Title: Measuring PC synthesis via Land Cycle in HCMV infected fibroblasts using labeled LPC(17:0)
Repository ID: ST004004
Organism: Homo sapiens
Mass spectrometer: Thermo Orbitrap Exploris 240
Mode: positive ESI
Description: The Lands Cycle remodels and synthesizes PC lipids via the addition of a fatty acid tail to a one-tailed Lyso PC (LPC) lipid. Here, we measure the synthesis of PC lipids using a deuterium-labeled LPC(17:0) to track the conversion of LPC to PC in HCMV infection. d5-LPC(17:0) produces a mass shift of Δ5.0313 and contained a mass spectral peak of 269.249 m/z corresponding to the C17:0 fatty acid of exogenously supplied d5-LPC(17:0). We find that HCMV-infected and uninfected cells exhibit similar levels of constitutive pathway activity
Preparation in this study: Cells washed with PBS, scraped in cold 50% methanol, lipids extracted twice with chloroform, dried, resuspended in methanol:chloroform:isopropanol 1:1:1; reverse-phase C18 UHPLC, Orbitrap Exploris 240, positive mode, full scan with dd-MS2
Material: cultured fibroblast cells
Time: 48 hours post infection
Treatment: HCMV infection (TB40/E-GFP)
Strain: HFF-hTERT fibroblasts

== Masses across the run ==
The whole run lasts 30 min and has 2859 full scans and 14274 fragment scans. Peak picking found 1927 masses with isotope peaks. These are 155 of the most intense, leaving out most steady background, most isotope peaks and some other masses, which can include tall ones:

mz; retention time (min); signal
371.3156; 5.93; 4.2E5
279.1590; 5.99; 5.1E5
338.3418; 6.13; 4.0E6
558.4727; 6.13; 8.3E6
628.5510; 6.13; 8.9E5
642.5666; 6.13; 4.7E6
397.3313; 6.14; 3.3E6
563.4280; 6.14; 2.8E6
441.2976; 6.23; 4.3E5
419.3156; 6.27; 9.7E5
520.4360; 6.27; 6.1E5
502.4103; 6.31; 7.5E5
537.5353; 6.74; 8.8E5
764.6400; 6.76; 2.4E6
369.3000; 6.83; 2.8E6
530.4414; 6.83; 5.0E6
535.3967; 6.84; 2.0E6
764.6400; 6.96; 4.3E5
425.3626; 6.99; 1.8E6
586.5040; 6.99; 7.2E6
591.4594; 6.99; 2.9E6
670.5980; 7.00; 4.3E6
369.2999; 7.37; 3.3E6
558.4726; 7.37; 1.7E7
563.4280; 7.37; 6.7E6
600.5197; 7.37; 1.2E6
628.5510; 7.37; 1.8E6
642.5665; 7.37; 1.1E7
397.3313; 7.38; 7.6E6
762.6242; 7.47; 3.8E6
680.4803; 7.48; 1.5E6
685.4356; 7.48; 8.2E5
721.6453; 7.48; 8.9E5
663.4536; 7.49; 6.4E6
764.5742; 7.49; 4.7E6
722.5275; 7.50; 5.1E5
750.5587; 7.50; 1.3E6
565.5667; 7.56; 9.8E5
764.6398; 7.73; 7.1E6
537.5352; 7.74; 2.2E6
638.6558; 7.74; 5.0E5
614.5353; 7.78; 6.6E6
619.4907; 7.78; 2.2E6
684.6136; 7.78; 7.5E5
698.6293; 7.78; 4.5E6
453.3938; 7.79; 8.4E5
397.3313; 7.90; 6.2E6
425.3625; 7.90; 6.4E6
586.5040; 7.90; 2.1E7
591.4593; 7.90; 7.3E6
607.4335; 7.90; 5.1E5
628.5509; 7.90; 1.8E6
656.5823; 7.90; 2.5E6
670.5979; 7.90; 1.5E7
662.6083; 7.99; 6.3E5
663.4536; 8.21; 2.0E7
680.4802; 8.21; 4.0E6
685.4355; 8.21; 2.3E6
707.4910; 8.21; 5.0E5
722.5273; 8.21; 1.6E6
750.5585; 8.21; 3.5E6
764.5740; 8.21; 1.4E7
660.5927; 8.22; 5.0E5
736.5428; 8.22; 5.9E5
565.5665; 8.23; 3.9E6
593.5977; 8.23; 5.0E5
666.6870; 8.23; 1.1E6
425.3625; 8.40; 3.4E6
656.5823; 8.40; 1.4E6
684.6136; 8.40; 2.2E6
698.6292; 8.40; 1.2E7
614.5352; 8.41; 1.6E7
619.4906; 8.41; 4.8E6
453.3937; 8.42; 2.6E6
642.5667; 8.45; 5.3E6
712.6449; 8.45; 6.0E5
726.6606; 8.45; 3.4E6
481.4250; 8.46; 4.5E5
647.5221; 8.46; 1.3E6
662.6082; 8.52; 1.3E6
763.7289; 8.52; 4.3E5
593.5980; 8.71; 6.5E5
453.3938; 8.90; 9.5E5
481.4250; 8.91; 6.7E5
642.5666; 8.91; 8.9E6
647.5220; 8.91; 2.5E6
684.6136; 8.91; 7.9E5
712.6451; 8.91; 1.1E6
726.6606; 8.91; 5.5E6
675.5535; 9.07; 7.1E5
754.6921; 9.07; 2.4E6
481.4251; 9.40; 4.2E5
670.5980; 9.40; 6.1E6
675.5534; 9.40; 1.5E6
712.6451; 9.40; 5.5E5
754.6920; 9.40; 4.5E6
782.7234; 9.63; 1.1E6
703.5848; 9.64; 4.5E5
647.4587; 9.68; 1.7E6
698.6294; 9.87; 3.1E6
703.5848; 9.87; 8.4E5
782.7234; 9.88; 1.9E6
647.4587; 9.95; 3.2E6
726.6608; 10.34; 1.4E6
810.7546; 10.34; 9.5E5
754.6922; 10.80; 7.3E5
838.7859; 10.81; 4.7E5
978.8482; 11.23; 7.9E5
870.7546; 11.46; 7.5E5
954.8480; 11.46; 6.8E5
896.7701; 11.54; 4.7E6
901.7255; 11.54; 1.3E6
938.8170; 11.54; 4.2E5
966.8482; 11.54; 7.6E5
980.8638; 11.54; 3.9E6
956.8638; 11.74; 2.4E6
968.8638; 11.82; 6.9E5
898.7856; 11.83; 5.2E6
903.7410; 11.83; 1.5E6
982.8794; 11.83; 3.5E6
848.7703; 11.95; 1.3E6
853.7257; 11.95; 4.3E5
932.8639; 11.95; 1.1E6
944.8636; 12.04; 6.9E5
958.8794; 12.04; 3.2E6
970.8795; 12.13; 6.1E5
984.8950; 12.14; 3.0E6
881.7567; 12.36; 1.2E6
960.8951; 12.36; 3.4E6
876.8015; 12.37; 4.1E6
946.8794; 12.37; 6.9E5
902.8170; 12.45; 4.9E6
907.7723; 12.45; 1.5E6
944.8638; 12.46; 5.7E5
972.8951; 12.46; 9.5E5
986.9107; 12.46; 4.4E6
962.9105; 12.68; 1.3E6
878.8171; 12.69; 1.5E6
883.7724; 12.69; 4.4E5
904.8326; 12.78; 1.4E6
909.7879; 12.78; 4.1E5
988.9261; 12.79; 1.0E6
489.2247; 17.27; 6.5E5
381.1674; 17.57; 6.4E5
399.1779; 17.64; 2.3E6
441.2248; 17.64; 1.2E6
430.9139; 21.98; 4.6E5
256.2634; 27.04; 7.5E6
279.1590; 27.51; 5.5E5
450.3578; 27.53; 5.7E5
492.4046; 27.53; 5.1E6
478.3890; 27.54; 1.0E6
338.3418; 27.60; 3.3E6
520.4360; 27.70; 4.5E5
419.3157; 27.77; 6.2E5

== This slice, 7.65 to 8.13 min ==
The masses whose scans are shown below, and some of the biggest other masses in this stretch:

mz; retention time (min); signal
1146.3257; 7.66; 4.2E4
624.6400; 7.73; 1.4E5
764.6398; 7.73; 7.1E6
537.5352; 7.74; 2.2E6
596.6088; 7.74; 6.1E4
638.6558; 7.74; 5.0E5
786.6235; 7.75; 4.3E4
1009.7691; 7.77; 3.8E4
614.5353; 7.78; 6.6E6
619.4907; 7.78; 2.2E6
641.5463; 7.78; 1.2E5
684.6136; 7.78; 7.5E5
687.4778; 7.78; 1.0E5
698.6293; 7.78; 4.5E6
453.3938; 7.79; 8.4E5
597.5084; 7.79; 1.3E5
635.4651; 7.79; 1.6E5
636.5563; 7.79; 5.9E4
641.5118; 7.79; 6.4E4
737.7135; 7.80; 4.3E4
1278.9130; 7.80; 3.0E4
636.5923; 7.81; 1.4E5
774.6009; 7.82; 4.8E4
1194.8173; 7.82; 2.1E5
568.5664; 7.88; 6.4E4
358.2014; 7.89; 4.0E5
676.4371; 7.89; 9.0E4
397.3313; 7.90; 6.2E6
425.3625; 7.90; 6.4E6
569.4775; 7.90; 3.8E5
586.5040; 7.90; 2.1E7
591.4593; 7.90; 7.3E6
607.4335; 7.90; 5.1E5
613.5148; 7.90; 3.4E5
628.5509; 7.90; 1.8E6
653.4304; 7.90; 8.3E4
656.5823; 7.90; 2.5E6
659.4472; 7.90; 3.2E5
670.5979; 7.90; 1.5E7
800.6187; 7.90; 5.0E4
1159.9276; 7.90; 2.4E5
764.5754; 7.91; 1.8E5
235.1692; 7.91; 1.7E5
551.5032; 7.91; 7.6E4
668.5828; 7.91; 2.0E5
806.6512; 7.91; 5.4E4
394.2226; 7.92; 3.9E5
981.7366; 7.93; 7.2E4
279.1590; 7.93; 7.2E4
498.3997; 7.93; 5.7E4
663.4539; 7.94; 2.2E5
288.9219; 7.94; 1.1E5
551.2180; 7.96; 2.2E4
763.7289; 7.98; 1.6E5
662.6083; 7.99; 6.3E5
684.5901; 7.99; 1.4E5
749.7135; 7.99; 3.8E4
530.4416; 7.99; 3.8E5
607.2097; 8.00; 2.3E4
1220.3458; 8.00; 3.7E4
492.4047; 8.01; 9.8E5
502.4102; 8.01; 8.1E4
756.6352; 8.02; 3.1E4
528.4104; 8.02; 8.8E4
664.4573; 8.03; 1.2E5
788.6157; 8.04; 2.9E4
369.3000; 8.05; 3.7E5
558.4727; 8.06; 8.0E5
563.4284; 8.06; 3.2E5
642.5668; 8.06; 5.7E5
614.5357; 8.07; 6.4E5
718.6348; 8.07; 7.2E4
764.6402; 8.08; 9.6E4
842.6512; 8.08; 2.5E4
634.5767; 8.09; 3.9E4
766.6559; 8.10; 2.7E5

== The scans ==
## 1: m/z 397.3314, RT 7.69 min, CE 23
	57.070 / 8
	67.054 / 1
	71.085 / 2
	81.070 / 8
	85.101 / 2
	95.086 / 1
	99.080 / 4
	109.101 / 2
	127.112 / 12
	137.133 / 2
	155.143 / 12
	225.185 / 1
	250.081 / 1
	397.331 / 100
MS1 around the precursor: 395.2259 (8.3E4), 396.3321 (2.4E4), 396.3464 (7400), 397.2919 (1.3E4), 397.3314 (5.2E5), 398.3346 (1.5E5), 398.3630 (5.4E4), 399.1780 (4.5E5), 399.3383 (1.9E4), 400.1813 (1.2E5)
The ion is C24H45O4+. May be an in-source fragment.
Peak assignments:
397.331 = C24H45O4+ (precursor)
225.185 = C14H25O2+ (C10H20O2 lost)
155.143 = C10H19O+
137.133 = C10H17+
127.112 = C8H15O+
109.101 = C8H13+
99.080 = C6H11O+
95.086 = C7H11+
85.101 = C6H13+
81.070 = C6H9+
71.085 = C5H11+
67.054 = C5H7+
57.070 = C4H9+

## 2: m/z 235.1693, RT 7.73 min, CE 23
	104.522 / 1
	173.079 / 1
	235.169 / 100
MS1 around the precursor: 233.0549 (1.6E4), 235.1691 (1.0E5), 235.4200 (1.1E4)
The ion is C15H23O2+. This scan alone may not settle the call.

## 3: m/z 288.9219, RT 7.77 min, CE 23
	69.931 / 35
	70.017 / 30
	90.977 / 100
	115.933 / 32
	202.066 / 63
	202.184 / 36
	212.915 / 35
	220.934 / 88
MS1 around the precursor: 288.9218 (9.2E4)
Likely inorganic or metal-containing ion.

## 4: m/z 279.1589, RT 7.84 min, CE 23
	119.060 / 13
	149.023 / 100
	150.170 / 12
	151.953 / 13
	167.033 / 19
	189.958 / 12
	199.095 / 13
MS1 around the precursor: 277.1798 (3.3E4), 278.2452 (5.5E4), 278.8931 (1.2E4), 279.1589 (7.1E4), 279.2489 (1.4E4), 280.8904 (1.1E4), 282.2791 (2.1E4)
Ion C16H23O4+, likely [M+H]+ of C16H22O4; structure open.
Possible structures for C16H22O4 [M+H]+ (probability):
Diisobutyl phthalate, CC(C)COC(=O)c1ccccc1C(=O)OCC(C)C: 0.15
Octyl hydrogen phthalate, CCCCCCCCOC(=O)c1ccccc1C(=O)O: 0.05
Dibutyl phthalate, CCCCOC(=O)c1ccccc1C(=O)OCCCC: 0.04
something else: 0.76
Peak assignments:
167.033 = C8H7O4+ (C8H16 lost)
149.023 = C8H5O3+ (C8H18O lost)

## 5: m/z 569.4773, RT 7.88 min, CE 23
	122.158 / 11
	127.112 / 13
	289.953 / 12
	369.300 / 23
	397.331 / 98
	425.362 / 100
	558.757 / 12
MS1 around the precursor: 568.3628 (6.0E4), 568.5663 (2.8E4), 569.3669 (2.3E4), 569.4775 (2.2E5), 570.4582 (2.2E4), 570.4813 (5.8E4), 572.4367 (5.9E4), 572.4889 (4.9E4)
Best ion formula, uncertain: C34H65O6+.
Peak assignments:
425.362 = C26H49O4+ (C8H16O2 lost)
397.331 = C24H45O4+ (C10H20O2 lost)
369.300 = C22H41O4+
127.112 = C8H15O+

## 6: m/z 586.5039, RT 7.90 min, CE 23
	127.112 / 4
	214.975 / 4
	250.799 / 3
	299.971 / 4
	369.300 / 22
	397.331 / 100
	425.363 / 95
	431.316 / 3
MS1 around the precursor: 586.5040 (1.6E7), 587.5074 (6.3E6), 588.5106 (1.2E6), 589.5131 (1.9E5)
Elutes with scan 5, and the two masses fit one molecule, C34H64O6, as [M+H]+ there and [M+NH4]+ here. So this ion is probably C34H68NO6+.
Peak assignments:
425.363 = C26H49O4+ (C8H19NO2 lost)
397.331 = C24H45O4+ (C10H23NO2 lost)
369.300 = C22H41O4+

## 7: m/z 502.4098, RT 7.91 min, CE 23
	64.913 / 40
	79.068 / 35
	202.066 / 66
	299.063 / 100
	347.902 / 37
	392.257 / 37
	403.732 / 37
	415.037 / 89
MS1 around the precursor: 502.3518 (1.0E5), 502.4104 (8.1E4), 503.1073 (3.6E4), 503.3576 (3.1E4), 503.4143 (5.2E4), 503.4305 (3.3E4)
Likely siloxane background ion. This scan alone may not settle the call. The spectrum may be mixed.

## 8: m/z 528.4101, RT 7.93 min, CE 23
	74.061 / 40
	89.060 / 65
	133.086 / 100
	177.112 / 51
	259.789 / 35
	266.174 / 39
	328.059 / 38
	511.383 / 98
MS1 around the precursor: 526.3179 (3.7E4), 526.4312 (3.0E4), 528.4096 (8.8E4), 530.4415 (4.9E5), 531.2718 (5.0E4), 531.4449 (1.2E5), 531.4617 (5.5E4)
Best ion formula, uncertain: C26H58NO9+.
Peak assignments:
511.383 = C26H55O9+ (NH3 lost)
266.174 = C15H24NO3+
177.112 = C8H17O4+
133.086 = C6H13O3+
89.060 = C4H9O2+

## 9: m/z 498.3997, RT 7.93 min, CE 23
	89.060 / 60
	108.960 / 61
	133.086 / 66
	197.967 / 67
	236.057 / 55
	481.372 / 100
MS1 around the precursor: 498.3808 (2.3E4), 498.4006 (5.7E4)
Best ion formula, uncertain: C25H56NO8+. This spectrum alone may not be enough to confirm it.
Possible structures for C25H52O8 [M+NH4]+ (probability):
CCCCCCCCCCCOCCOCCOCCOCCOCCOCCOCCO: 0.38
something else: 0.62
Peak assignments:
481.372 = C25H53O8+ (NH3 lost)
133.086 = C6H13O3+
89.060 = C4H9O2+

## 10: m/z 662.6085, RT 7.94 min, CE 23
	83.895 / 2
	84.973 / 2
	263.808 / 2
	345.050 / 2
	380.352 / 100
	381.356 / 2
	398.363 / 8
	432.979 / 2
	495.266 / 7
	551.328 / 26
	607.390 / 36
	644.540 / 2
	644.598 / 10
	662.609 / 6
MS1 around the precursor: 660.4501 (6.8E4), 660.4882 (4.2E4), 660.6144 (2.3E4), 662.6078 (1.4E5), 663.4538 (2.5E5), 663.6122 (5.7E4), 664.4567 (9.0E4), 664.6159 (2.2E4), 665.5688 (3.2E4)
The ion is C42H80NO4+.
Peak assignments:
662.609 = C42H80NO4+ (precursor)
644.598 = C42H78NO3+ (H2O lost)
398.363 = C24H48NO3+
380.352 = C24H46NO2+

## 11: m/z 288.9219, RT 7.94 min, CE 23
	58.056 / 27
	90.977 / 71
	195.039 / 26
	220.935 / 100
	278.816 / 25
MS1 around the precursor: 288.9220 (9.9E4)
Likely inorganic or metal-containing ion.

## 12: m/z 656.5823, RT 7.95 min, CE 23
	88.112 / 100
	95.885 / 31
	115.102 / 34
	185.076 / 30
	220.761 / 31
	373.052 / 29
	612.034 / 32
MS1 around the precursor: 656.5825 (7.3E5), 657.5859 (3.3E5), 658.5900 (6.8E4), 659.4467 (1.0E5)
Best ion formula, uncertain: C39H78NO6+. This scan alone may not settle the call. Much of the strong signal is not assigned to this ion.

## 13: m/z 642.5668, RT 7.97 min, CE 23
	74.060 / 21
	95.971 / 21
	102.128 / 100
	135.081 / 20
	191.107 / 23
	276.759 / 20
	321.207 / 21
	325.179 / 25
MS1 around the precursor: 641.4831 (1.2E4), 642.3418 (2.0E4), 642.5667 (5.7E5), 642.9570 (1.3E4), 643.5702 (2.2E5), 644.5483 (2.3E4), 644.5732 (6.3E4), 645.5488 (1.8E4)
Best ion formula, uncertain: C38H76NO6+. This scan alone may not settle the call.
Peak assignments:
191.107 = C12H15O2+
135.081 = C9H11O+

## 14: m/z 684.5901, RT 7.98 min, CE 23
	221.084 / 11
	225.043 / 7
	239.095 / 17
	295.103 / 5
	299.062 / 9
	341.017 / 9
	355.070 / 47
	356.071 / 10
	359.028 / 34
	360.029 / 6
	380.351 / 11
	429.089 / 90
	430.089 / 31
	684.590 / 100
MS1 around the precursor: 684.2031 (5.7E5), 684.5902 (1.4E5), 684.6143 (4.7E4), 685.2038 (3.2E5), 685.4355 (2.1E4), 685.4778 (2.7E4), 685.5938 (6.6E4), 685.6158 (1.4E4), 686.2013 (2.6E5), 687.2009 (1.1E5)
The ion is C42H79NNaO4+. This ion alone may not settle the call. The spectrum may be mixed.

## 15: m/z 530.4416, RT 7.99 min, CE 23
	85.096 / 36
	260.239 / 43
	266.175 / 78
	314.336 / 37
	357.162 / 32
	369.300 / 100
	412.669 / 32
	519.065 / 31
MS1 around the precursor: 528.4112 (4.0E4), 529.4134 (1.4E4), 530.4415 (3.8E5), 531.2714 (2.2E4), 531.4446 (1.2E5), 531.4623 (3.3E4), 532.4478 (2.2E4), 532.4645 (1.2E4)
Best ion formula, uncertain: C30H60NO6+.

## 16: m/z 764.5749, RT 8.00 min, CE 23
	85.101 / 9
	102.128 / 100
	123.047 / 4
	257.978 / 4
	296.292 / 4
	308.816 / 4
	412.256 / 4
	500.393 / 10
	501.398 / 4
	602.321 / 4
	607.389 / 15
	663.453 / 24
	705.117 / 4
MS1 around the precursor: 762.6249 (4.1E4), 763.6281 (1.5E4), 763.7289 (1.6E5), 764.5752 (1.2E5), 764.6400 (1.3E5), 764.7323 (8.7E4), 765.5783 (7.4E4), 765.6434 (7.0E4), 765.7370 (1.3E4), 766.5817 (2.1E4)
Formula: undetermined. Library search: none. The spectrum may be mixed.

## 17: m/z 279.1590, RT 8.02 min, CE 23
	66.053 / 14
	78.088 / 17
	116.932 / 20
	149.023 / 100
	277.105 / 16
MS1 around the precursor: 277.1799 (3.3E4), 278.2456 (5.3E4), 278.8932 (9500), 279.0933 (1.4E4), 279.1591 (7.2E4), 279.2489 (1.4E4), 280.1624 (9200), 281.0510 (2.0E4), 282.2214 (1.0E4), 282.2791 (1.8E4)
Best ion formula, uncertain: C16H23O4+. Likely class: Benzene and substituted derivatives.
Possible structures for C16H22O4 [M+H]+ (probability):
Diisobutyl phthalate, CC(C)COC(=O)c1ccccc1C(=O)OCC(C)C: 0.15
Dibutyl phthalate, CCCCOC(=O)c1ccccc1C(=O)OCCCC: 0.04
Octyl hydrogen phthalate, CCCCCCCCOC(=O)c1ccccc1C(=O)O: 0.04
something else: 0.77
Peak assignments:
149.023 = C8H5O3+ (C8H18O lost)

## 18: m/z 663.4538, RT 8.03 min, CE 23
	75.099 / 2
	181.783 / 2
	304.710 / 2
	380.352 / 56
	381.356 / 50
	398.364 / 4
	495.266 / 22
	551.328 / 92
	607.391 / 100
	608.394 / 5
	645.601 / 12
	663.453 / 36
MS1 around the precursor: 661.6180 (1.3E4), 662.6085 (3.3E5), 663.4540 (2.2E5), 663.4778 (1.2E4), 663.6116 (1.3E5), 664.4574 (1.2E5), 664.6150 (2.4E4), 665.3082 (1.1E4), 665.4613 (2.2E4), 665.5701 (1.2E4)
[M+H]+ of C42H63O4P, probably Tris(2,4-di-tert-butylphenyl)phosphate, CC(C)(C)c1ccc(OP(=O)(Oc2ccc(C(C)(C)C)cc2C(C)(C)C)Oc2ccc(C(C)(C)C)cc2C(C)(C)C)c(C(C)(C)C)c1. Likely class: Organic phosphoric acids and derivatives.
Possible structures for C42H63O4P [M+H]+ (probability):
Tris(2,4-di-tert-butylphenyl)phosphate, CC(C)(C)c1ccc(OP(=O)(Oc2ccc(C(C)(C)C)cc2C(C)(C)C)Oc2ccc(C(C)(C)C)cc2C(C)(C)C)c(C(C)(C)C)c1: 0.77
something else: 0.23
Peak assignments:
663.453 = C42H64O4P+ (precursor)
607.391 = C38H56O4P+ (C4H8 lost)
551.328 = C34H48O4P+ (C8H16 lost)
495.266 = C30H40O4P+ (C12H24 lost)

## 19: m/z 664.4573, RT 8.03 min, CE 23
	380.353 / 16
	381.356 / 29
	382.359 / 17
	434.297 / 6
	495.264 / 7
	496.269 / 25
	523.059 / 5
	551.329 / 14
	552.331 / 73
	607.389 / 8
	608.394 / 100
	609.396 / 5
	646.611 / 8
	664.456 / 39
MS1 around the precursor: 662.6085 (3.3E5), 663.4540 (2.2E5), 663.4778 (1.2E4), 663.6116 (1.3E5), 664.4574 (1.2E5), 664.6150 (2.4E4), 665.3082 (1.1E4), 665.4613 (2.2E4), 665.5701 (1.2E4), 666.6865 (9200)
The ion is C42H64O4P+. What was isolated is the M+1 isotope of that ion.

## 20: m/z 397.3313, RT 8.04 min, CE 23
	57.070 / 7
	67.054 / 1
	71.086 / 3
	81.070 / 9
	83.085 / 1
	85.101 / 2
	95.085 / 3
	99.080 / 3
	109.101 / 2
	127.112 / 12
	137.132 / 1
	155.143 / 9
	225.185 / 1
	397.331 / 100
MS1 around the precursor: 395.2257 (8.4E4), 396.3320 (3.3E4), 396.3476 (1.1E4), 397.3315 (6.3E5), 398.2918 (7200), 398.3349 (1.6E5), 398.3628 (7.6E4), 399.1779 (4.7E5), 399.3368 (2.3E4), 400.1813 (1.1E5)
Comes out with scan 6, which has this ion among its fragments, so it may be a piece formed before the scan. Going by this scan only: The ion is C24H45O4+. May be an in-source fragment.
Peak assignments:
397.331 = C24H45O4+ (precursor)
225.185 = C14H25O2+ (C10H20O2 lost)
155.143 = C10H19O+
137.132 = C10H17+
127.112 = C8H15O+
109.101 = C8H13+
99.080 = C6H11O+
95.085 = C7H11+
85.101 = C6H13+
83.085 = C6H11+
81.070 = C6H9+
71.086 = C5H11+
67.054 = C5H7+
57.070 = C4H9+

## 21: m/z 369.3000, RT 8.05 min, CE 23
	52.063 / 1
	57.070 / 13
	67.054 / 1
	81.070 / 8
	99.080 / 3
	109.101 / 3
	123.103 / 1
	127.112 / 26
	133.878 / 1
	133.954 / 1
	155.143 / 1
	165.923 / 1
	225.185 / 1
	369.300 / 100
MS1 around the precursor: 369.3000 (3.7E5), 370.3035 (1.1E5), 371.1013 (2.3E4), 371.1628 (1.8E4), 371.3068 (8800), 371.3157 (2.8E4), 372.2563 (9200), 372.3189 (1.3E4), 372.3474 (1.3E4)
The ion is C22H41O4+. Likely class: Fatty Acyls. May be an in-source fragment.
Peak assignments:
369.300 = C22H41O4+ (precursor)
225.185 = C14H25O2+ (C8H16O2 lost)
155.143 = C10H19O+
127.112 = C8H15O+
109.101 = C8H13+
99.080 = C6H11O+
81.070 = C6H9+
57.070 = C4H9+

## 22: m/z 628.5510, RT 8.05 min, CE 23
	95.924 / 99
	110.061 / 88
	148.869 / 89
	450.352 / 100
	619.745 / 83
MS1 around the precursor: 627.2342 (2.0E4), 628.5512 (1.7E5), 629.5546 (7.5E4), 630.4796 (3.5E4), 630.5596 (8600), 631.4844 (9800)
The ion is C37H74NO6+. This scan alone may not settle the call. Much of the strong signal is not assigned to this ion.

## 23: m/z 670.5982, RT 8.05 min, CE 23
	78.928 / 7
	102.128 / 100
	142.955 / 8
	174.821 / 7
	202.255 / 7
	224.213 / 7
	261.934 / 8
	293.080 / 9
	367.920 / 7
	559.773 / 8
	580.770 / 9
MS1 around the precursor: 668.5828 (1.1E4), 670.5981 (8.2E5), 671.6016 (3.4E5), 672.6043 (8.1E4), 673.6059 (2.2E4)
The ion is C40H80NO6+. Likely class: Glycerolipids. This scan alone may not settle the call.

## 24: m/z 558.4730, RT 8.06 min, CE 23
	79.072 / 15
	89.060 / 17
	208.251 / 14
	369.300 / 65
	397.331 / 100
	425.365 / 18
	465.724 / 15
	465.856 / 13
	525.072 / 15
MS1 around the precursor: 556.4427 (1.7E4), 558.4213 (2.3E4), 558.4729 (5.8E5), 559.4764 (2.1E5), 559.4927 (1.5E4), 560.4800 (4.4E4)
Ion C32H64NO6+, likely [M+NH4]+ of C32H60O6; structure open. Likely class: Glycerolipids.
Peak assignments:
425.365 = C29H47NO+•
397.331 = C24H45O4+ (C8H19NO2 lost)
369.300 = C22H41O4+ (C10H23NO2 lost)

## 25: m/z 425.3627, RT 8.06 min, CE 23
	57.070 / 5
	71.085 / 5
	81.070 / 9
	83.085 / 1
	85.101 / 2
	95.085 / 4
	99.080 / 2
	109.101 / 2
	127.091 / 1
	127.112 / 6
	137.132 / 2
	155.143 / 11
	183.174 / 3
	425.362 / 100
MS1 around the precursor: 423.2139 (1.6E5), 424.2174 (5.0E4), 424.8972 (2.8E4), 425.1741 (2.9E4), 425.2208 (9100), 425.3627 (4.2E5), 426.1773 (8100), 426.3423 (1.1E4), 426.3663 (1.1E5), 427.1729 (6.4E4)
Comes out with scan 6, whose fragments include this mass, so it may be a piece broken off in the ion source. Without that clue: The ion is C26H49O4+. May be an in-source fragment.
Peak assignments:
425.362 = C26H49O4+ (precursor)
183.174 = C12H23O+
155.143 = C10H19O+
137.132 = C10H17+
127.112 = C8H15O+
109.101 = C8H13+
99.080 = C6H11O+
95.085 = C7H11+
85.101 = C6H13+
83.085 = C6H11+
81.070 = C6H9+
71.085 = C5H11+
57.070 = C4H9+

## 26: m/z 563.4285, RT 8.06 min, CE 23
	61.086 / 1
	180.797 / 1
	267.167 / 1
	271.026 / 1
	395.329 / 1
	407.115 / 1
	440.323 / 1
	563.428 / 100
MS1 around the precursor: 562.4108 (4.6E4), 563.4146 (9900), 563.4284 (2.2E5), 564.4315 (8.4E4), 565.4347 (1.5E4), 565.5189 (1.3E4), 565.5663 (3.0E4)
The ion is C32H60NaO6+. This ion alone may not settle the call.

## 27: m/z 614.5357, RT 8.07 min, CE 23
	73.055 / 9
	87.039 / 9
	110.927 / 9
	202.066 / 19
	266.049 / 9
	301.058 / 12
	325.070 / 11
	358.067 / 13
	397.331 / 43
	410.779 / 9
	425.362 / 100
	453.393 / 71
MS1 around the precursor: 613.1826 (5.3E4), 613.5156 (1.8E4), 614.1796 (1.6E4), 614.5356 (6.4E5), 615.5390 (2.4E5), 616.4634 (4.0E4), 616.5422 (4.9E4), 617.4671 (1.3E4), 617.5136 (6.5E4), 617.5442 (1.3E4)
Ion C36H72NO6+, likely [M+NH4]+ of C36H68O6; structure open.
Peak assignments:
453.393 = C28H53O4+ (C8H19NO2 lost)
425.362 = C26H49O4+ (C10H23NO2 lost)
397.331 = C24H45O4+

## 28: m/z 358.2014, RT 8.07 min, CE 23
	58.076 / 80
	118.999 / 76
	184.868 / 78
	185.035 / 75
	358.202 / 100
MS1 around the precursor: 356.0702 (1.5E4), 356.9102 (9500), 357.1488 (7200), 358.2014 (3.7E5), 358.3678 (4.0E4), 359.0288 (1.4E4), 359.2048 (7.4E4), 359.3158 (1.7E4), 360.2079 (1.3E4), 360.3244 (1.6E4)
Best ion formula, uncertain: C21H28NO4+. This scan alone may not settle the call.

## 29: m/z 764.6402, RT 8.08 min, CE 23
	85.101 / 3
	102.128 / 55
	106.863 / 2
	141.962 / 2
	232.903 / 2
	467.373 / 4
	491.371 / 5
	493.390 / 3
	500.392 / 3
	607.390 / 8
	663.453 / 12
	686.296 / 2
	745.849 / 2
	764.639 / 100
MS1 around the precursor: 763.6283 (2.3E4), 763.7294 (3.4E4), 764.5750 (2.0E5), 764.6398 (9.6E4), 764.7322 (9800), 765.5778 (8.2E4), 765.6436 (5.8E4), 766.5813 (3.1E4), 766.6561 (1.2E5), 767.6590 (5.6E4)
Formula: undetermined. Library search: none. The spectrum may be mixed.

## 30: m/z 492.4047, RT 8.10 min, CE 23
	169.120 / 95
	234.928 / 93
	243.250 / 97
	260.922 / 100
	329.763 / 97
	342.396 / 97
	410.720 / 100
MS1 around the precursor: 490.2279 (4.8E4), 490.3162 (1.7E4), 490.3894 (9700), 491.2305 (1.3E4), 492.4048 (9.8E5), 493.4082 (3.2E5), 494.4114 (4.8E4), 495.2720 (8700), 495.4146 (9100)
Best ion formula, uncertain: C30H54NO4+. This scan alone may not settle the call. Much of the strong signal is not assigned to this ion.

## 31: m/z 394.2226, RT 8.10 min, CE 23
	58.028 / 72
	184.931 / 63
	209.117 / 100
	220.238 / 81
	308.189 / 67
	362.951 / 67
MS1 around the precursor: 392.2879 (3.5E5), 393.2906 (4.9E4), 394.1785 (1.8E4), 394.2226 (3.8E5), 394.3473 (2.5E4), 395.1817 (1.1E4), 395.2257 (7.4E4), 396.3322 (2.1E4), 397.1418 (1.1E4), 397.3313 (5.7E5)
Best ion formula, uncertain: C21H32NO6+. This scan alone may not settle the call.

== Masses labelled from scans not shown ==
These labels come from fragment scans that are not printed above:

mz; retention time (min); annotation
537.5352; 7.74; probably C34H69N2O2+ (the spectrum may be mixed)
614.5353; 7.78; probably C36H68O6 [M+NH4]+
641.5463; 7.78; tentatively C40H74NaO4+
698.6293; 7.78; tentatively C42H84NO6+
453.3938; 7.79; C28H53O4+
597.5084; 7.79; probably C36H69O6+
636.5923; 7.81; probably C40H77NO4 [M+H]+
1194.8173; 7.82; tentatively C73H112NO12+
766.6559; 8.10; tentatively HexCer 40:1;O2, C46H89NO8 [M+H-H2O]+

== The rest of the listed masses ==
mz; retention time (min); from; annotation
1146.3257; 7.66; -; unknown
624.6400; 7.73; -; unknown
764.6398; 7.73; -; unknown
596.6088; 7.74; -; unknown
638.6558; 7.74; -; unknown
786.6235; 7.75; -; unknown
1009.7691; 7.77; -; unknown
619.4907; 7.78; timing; probably [M+Na]+ of the molecule that gives 614.5353 (C36H68O6)
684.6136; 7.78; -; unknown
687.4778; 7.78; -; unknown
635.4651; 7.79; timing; probably [M+K]+ of the molecule that gives 614.5353 (C36H68O6)
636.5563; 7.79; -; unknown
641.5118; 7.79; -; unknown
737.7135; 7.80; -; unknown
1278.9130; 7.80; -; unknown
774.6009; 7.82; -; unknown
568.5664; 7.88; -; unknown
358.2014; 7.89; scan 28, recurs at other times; tentatively C21H28NO4+ (perhaps background, or a peak's tail)
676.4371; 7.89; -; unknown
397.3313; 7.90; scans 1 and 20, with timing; C24H45O4+, probably an in-source fragment of the molecule that gives 586.5040 (C34H64O6)
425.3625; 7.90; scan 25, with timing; C26H49O4+, probably an in-source fragment of the molecule that gives 586.5040 (C34H64O6)
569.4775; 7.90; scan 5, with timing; probably [M+H]+ of the molecule that gives 586.5040 (C34H64O6)
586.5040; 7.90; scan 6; probably C34H64O6 [M+NH4]+
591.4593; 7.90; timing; probably [M+Na]+ of the molecule that gives 586.5040 (C34H64O6)
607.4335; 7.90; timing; probably [M+K]+ of the molecule that gives 586.5040 (C34H64O6)
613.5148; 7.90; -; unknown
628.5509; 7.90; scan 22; probably C37H74NO6+ (the spectrum may be mixed)
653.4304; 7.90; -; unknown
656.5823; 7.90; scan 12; tentatively C39H78NO6+ (the spectrum may be mixed)
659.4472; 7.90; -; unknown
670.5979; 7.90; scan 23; probably C40H80NO6+
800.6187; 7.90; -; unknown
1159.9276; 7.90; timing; probably [2M+Na]+ of the molecule that gives 586.5040 (C34H64O6)
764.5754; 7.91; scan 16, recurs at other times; unknown (perhaps background, or a peak's tail)
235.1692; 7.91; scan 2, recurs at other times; probably C15H23O2+ (perhaps background, or a peak's tail)
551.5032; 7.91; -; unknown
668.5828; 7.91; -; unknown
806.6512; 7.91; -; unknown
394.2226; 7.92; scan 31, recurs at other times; tentatively C21H32NO6+ (perhaps background, or a peak's tail)
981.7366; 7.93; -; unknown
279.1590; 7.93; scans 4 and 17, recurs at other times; probably C16H22O4 [M+H]+ (perhaps background, or a peak's tail)
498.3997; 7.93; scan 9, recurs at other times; tentatively C25H56NO8+ (perhaps background, or a peak's tail)
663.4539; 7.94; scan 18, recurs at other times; likely Tris(2,4-di-tert-butylphenyl)phosphate, C42H63O4P [M+H]+, usually a lab contaminant (perhaps background, or a peak's tail)
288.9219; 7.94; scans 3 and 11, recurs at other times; probably an inorganic or metal-containing ion (perhaps background, or a peak's tail)
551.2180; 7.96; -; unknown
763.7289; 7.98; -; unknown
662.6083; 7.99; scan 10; C42H80NO4+
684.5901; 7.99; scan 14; probably C42H79NNaO4+ (the spectrum may be mixed)
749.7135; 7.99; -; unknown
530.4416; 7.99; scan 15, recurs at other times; tentatively C30H60NO6+ (perhaps background, or a peak's tail)
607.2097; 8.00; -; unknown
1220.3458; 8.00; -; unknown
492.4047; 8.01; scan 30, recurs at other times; tentatively C30H54NO4+ (the spectrum may be mixed) (perhaps background, or a peak's tail)
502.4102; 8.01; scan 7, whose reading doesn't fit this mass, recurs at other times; unknown (perhaps background, or a peak's tail)
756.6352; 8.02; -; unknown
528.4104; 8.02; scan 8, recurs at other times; tentatively C26H58NO9+ (perhaps background, or a peak's tail)
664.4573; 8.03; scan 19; perhaps an isotope peak of C42H64O4P+
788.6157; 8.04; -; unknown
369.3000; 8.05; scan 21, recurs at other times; C22H41O4+ (perhaps background, or a peak's tail)
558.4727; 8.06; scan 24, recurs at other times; probably C32H60O6 [M+NH4]+ (perhaps background, or a peak's tail)
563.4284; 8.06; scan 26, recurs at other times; probably C32H60NaO6+ (perhaps background, or a peak's tail)
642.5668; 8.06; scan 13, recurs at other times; tentatively C38H76NO6+ (perhaps background, or a peak's tail)
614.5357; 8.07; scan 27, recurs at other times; probably C36H68O6 [M+NH4]+ (perhaps background, or a peak's tail)
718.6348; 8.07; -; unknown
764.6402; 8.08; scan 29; unknown
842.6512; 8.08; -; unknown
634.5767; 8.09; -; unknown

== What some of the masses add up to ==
- At 7.78 min, 3 masses probably come from one molecule, C36H68O6: 614.5353 [M+NH4]+, 619.4907 [M+Na]+ and 635.4651 [M+K]+.
- At 7.90 min, 7 masses probably come from one molecule, C34H64O6: 586.5040 [M+NH4]+, 569.4775 [M+H]+, 591.4593 [M+Na]+, 607.4335 [M+K]+, 1159.9276 [2M+Na]+, 397.3313 fragment and 425.3625 fragment.